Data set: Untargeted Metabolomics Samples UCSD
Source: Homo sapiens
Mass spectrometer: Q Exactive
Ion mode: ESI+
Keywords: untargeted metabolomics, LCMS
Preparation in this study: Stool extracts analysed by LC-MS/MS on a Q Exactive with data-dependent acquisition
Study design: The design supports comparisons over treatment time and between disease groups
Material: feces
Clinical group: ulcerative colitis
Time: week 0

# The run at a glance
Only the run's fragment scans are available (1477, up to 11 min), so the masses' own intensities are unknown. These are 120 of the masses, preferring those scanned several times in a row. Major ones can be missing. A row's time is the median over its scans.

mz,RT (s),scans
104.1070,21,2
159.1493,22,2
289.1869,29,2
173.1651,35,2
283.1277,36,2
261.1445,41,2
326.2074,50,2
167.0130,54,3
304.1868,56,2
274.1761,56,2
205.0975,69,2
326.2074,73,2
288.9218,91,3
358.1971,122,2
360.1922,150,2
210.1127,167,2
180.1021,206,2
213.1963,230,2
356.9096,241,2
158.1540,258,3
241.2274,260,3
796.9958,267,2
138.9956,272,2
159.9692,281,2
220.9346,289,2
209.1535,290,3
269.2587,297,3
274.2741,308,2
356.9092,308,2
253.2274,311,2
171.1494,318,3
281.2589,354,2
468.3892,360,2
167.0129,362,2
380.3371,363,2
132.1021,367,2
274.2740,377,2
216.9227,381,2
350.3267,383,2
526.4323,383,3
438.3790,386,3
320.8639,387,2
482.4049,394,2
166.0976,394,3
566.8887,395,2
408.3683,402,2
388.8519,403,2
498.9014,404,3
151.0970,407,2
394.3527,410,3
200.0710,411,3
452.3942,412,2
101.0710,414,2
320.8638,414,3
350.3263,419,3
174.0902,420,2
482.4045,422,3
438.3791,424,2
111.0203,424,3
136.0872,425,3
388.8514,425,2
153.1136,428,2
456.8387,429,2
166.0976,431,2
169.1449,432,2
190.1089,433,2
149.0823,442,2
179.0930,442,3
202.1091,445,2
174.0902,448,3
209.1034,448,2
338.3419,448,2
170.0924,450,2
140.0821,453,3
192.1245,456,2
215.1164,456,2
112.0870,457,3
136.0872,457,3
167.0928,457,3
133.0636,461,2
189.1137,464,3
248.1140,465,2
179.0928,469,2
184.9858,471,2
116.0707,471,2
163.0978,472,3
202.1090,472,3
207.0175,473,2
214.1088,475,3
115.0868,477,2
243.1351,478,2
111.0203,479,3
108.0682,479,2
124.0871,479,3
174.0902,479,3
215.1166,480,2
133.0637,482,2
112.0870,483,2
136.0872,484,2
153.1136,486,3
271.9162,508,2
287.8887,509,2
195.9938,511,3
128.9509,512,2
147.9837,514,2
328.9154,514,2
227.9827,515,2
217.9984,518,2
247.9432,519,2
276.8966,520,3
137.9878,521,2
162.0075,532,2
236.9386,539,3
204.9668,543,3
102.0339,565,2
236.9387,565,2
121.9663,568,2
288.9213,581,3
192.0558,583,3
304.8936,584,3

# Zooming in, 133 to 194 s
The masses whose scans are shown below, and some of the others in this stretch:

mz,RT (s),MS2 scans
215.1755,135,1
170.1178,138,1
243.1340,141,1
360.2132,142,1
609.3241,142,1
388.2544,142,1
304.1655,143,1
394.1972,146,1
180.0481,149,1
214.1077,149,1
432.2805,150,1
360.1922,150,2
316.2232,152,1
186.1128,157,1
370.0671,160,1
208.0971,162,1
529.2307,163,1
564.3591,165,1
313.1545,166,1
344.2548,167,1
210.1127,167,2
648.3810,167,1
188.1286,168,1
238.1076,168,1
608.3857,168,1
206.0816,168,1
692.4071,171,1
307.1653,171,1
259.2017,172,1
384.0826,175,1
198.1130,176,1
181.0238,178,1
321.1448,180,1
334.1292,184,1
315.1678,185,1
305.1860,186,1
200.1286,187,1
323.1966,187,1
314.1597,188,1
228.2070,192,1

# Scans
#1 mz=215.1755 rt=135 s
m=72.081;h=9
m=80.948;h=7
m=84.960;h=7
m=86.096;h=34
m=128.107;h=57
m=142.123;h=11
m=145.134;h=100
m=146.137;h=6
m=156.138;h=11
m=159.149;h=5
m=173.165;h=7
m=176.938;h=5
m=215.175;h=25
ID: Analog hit: a known compound | CCC(=O)NCCCCCNC(C)=O | [M+H]+ | delta +14.0157 | +CH2. Ion C11H23N2O2+, neutral C11H22N2O2. Most simply one more CH2 (methylated form or homolog), position undetermined. The scaffold is a hypothesis.
Peaks:
  72.081 C4H10N+
  86.096 C5H12N+
  128.107 C7H14NO+
  142.123 C8H16NO+
  145.134 C7H17N2O+
  156.138 C9H18NO+
  159.149 C8H19N2O+
  173.165 C9H21N2O+
  215.175 C11H23N2O2+ (precursor)

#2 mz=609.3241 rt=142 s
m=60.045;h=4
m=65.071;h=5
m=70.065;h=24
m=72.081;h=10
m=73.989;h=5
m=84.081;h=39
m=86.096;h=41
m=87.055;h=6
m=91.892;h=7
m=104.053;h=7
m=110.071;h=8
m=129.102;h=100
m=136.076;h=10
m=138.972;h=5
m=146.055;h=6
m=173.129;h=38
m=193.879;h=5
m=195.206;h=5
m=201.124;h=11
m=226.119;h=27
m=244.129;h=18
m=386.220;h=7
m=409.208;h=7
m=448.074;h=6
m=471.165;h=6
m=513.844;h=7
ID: Likely formula C28H44N6O9 ([M+H]+, ion C28H45N6O9+).
Peaks:
  60.045 C2H6NO+
  70.065 C4H8N+
  72.081 C4H10N+
  84.081 C5H10N+
  86.096 C5H12N+
  87.055 C3H7N2O+
  110.071 C5H8N3+
  129.102 C6H13N2O+
  136.076 C8H10NO+
  173.129 C8H17N2O2+
  201.124 C9H17N2O3+
  226.119 C10H16N3O3+
  244.129 C10H18N3O4+
  386.220 C20H28N5O3+
  409.208 C19H29N4O6+

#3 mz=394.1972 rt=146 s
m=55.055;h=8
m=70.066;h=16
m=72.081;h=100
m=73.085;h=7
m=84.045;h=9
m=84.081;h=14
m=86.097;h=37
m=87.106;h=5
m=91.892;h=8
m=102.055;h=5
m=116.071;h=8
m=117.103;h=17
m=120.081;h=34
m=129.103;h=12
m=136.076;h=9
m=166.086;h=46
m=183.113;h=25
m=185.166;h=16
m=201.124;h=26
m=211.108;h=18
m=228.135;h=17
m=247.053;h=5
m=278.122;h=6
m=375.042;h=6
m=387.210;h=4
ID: Likely formula C19H27N3O6 ([M+H]+, ion C19H28N3O6+).
Peaks:
  55.055 C4H7+
  70.066 C4H8N+
  72.081 C4H10N+
  84.045 C4H6NO+
  84.081 C5H10N+
  86.097 C5H12N+
  102.055 C4H8NO2+
  116.071 C5H10NO2+
  117.103 C5H13N2O+
  120.081 C8H10N+
  129.103 C6H13N2O+
  136.076 C8H10NO+
  166.086 C9H12NO2+
  183.113 C9H15N2O2+
  185.166 C10H21N2O+
  201.124 C9H17N2O3+
  211.108 C10H15N2O3+
  228.135 C10H18N3O3+
Structure candidates for C19H27N3O6 [M+H]+, most likely first:
  Val-Glu-Phe, CC(C)C(N)C(=O)NC(CCC(=O)O)C(=O)NC(Cc1ccccc1)C(=O)O, p=0.47
  Glu-Val-Phe, CC(C)C(NC(=O)C(N)CCC(=O)O)C(=O)NC(Cc1ccccc1)C(=O)O, p=0.18
  other, p=0.35

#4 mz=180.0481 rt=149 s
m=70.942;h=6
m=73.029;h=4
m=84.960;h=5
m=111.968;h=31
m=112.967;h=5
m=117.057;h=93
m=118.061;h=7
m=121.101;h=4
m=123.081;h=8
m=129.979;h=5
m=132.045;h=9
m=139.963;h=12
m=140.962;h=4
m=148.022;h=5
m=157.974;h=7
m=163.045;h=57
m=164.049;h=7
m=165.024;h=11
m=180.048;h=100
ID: Best ion formula, uncertain: C9H10NOS+. The call may need more than this one scan.
Peaks:
  117.057 C8H7N+•
  132.045 C8H6NO+
  148.022 C8H6NS+
  163.045 C9H9NS+•
  165.024 C8H7NOS+•
  180.048 C9H10NOS+ (precursor)
Structure candidates for C9H9NOS [M+H]+, most likely first:
  3-methylsulfinyl-1H-indole, CS(=O)c1c[nH]c2ccccc12, p=0.12
  other, p=0.88

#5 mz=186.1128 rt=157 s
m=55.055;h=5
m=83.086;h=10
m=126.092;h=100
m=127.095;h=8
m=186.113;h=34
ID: Ion formula C9H16NO3+; adduct and structure open.
Peaks:
  55.055 C4H7+
  83.086 C6H11+
  126.092 C7H12NO+
  186.113 C9H16NO3+ (precursor)

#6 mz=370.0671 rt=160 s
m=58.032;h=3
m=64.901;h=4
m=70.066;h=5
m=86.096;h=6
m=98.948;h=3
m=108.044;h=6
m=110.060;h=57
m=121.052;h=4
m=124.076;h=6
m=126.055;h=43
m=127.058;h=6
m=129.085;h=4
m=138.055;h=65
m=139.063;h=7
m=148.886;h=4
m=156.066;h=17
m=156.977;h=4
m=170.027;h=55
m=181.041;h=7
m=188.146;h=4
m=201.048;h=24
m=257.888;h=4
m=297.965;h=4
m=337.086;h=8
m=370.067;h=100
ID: Likely formula C15H13F2N3O4S ([M+H]+, ion C15H14F2N3O4S+). Likely class: Benzimidazoles.
Peaks:
  70.066 C4H8N+
  108.044 C6H6NO+
  110.060 C6H8NO+
  126.055 C6H8NO2+
  156.977 C3H3F2O3S+
  170.027 C7H8NO2S+
  370.067 C15H14F2N3O4S+ (precursor)

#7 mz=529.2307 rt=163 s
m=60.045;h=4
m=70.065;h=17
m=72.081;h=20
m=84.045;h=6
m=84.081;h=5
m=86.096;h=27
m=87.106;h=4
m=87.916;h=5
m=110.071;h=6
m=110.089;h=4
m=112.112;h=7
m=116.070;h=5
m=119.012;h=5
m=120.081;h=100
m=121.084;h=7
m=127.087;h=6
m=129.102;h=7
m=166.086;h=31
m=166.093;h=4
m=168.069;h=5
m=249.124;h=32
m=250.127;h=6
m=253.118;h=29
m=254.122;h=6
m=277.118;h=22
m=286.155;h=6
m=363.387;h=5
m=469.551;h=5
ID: Likely formula C26H32N4O8 ([M+H]+, ion C26H33N4O8+).
Peaks:
  60.045 C2H6NO+
  70.065 C4H8N+
  72.081 C4H10N+
  84.045 C4H6NO+
  84.081 C5H10N+
  86.096 C5H12N+
  110.071 C5H8N3+
  112.112 C7H14N+
  116.070 C5H10NO2+
  120.081 C8H10N+
  127.087 C6H11N2O+
  129.102 C6H13N2O+
  166.086 C9H12NO2+
  249.124 C13H17N2O3+
  253.118 C12H17N2O4+
  277.118 C14H17N2O4+
  286.155 C16H20N3O2+
Structure candidates for C26H32N4O8 [M+H]+, most likely first:
  NC(Cc1ccccc1)C(=O)NC(CCC(=O)O)C(=O)NC(CO)C(=O)NC(Cc1ccccc1)C(=O)O (in silico), p=0.10
  NC(Cc1ccccc1)C(=O)NC(CCC(=O)O)C(=O)NC(Cc1ccccc1)C(=O)NC(CO)C(=O)O (in silico), p=0.03
  other, p=0.87

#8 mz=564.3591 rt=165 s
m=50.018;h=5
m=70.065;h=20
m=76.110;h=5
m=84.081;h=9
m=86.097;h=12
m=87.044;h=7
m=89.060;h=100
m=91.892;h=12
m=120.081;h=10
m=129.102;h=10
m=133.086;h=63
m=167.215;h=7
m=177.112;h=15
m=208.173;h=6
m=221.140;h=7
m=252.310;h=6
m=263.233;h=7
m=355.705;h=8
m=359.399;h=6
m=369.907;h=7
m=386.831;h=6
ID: Ion formula C24H54NO13+; adduct and structure open.
Peaks:
  87.044 C4H7O2+
  89.060 C4H9O2+
  133.086 C6H13O3+
  177.112 C8H17O4+

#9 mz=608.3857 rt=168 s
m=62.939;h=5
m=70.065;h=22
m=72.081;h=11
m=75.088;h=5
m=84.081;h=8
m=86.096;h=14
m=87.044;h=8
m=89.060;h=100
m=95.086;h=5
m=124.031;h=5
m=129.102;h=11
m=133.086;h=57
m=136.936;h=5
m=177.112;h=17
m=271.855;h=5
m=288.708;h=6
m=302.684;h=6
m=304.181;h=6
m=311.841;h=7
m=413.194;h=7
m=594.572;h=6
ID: Ion formula C26H58NO14+; adduct and structure open.
Peaks:
  87.044 C4H7O2+
  89.060 C4H9O2+
  95.086 C7H11+
  133.086 C6H13O3+
  177.112 C8H17O4+

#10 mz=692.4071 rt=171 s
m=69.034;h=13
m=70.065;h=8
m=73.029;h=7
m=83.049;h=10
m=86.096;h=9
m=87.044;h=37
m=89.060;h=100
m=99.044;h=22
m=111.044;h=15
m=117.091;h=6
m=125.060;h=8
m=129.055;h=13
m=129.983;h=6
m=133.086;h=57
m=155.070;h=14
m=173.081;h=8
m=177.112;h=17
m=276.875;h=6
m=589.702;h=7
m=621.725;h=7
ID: Likely formula C30H58O16 ([M+NH4]+, ion C30H62NO16+).
Peaks:
  69.034 C4H5O+
  73.029 C3H5O2+
  83.049 C5H7O+
  87.044 C4H7O2+
  89.060 C4H9O2+
  99.044 C5H7O2+
  111.044 C6H7O2+
  117.091 C6H13O2+
  125.060 C7H9O2+
  129.055 C6H9O3+
  133.086 C6H13O3+
  155.070 C8H11O3+
  173.081 C8H13O4+
  177.112 C8H17O4+
Structure candidates for C30H58O16 [M+NH4]+, most likely first:
  OCCOCCOCCOCCOCCOCCOC1COC2C(OCCOCCOCCOCCOCCOCCO)COC12 (in silico), p=0.13
  O=C(O)CCCCC(=O)OCCOCCOCCOCCOCCOCCOCCOCCOCCOCCOCCOCCO, p=0.05
  O=C(CCCCC(=O)OCCOCCOCCOCCOCCOCCO)OCCOCCOCCOCCOCCOCCO (in silico), p=0.03
  other, p=0.79

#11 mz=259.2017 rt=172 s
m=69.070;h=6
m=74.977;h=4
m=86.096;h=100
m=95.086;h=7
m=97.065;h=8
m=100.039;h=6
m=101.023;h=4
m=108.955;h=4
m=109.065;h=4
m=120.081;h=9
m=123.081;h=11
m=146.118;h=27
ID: Likely formula C13H26N2O3 ([M+H]+, ion C13H27N2O3+).
Peaks:
  69.070 C5H9+
  86.096 C5H12N+
  95.086 C7H11+
  97.065 C6H9O+
  100.039 C4H6NO2+
  101.023 C4H5O3+
  109.065 C7H9O+
  120.081 C8H10N+
  123.081 C8H11O+
  146.118 C7H16NO2+
Structure candidates for C13H26N2O3 [M+H]+, most likely first:
  Leu-leu-ome, COC(=O)C(CC(C)C)NC(=O)C(N)CC(C)C, p=0.17
  other, p=0.83

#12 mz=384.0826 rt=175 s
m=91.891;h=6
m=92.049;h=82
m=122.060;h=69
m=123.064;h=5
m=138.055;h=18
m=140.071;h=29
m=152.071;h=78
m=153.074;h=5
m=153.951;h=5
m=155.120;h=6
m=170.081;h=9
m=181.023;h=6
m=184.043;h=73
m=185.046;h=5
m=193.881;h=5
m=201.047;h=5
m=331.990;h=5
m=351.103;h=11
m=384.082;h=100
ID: Likely formula C16H15F2N3O4S ([M+H]+, ion C16H16F2N3O4S+). Likely class: Benzimidazoles.
Peaks:
  92.049 C6H6N+
  122.060 C7H8NO+
  138.055 C7H8NO2+
  140.071 C7H10NO2+
  152.071 C8H10NO2+
  184.043 C8H10NO2S+
  351.103 C16H15F2N3O4+•
  384.082 C16H16F2N3O4S+ (precursor)
Structure candidates for C16H15F2N3O4S [M+H]+, most likely first:
  COc1ccnc(CSn2cnc3c2CCC2=C3OC(F)(F)O2)c1OC, p=0.16
  COc1ccnc(CSc2nc3cc(OC(F)F)c(O)cc3[nH]2)c1OC (in silico), p=0.09
  Pantoprazole, COc1ccnc(CS(=O)c2nc3cc(OC(F)F)ccc3[nH]2)c1OC, p=0.04
  other, p=0.71

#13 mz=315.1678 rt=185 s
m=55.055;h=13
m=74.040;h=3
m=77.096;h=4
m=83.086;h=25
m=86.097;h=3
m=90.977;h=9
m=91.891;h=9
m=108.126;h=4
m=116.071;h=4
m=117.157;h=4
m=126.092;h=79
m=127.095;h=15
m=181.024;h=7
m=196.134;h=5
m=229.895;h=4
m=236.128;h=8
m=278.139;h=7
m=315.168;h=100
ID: Likely formula C16H24N2O3 ([M+Na]+, ion C16H24N2NaO3+). Likely class: Carboxylic acids and derivatives. This ion alone may not settle the call.
Peaks:
  55.055 C4H7+
  83.086 C6H11+
  86.097 C5H12N+
  116.071 C5H10NO2+
  126.092 C7H12NO+
  196.134 C11H18NO2+
  236.128 C13H18NO3+
  315.168 C16H24N2NaO3+ (precursor)

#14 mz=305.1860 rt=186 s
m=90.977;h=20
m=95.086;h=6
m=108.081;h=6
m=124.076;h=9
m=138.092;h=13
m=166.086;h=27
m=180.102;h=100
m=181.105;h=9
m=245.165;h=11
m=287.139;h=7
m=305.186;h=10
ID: Ion formula C17H25N2O3+; adduct and structure open.
Peaks:
  95.086 C7H11+
  108.081 C7H10N+
  124.076 C7H10NO+
  138.092 C8H12NO+
  166.086 C9H12NO2+
  180.102 C10H14NO2+
  245.165 C15H21N2O+
  305.186 C17H25N2O3+ (precursor)

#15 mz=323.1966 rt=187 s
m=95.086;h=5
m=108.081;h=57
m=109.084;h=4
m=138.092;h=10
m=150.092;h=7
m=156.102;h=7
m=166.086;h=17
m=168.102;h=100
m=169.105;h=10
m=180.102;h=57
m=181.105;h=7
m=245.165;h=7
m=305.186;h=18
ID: Best ion formula, uncertain: C17H27N2O4+.
Peaks:
  95.086 C7H11+
  108.081 C7H10N+
  138.092 C8H12NO+
  150.092 C9H12NO+
  156.102 C8H14NO2+
  166.086 C9H12NO2+
  168.102 C9H14NO2+
  180.102 C10H14NO2+
  245.165 C15H21N2O+
  305.186 C17H25N2O3+

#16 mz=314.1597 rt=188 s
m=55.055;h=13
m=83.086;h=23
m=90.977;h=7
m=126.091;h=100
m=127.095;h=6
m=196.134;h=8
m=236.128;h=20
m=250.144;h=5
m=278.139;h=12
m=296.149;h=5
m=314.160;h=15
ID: Ion formula C15H24NO6+; adduct and structure open.
Peaks:
  55.055 C4H7+
  83.086 C6H11+
  126.091 C7H12NO+
  196.134 C11H18NO2+
  236.128 C13H18NO3+
  250.144 C14H20NO3+
  278.139 C15H20NO4+
  296.149 C15H22NO5+
  314.160 C15H24NO6+ (precursor)

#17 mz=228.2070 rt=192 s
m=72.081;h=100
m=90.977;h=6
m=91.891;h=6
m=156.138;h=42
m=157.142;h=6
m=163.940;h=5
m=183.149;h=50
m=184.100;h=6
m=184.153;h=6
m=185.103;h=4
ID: Ion formula C12H26N3O+; adduct and structure open.
Peaks:
  72.081 C4H10N+
  156.138 C9H18NO+
  183.149 C10H19N2O+

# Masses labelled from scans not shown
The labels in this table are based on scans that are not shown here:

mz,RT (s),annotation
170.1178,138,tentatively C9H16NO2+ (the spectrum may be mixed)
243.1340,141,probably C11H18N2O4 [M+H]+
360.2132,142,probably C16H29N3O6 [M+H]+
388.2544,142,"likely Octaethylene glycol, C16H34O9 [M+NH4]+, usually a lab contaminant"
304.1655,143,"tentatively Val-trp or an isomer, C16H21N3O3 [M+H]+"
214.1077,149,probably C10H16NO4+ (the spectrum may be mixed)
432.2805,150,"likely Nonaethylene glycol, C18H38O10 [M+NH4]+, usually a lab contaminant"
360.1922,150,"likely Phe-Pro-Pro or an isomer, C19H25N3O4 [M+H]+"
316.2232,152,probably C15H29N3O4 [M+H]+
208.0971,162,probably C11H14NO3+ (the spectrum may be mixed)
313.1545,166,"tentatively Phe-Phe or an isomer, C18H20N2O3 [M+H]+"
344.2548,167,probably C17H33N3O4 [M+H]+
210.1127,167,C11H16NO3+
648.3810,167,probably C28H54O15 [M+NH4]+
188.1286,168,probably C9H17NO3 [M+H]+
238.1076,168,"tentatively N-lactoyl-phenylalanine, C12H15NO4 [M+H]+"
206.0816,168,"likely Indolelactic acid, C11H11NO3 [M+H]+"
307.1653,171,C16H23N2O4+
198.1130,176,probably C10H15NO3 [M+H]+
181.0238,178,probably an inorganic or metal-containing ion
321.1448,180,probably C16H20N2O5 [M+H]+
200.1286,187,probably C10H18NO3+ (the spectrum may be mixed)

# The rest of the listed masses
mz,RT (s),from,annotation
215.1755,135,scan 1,probably C11H22N2O2 [M+H]+
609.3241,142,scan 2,probably C28H44N6O9 [M+H]+
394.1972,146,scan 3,probably C19H27N3O6 [M+H]+
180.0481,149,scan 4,tentatively C9H10NOS+
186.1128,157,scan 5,C9H16NO3+
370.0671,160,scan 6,probably C15H13F2N3O4S [M+H]+
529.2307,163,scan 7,probably C26H32N4O8 [M+H]+
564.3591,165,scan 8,C24H54NO13+
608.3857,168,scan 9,C26H58NO14+
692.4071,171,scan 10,probably C30H58O16 [M+NH4]+
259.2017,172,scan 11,probably C13H26N2O3 [M+H]+
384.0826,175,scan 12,probably C16H15F2N3O4S [M+H]+
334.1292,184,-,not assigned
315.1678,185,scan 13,probably C16H24N2O3 [M+Na]+
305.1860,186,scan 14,C17H25N2O3+
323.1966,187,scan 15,tentatively C17H27N2O4+
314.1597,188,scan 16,C15H24NO6+
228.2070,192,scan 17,C12H26N3O+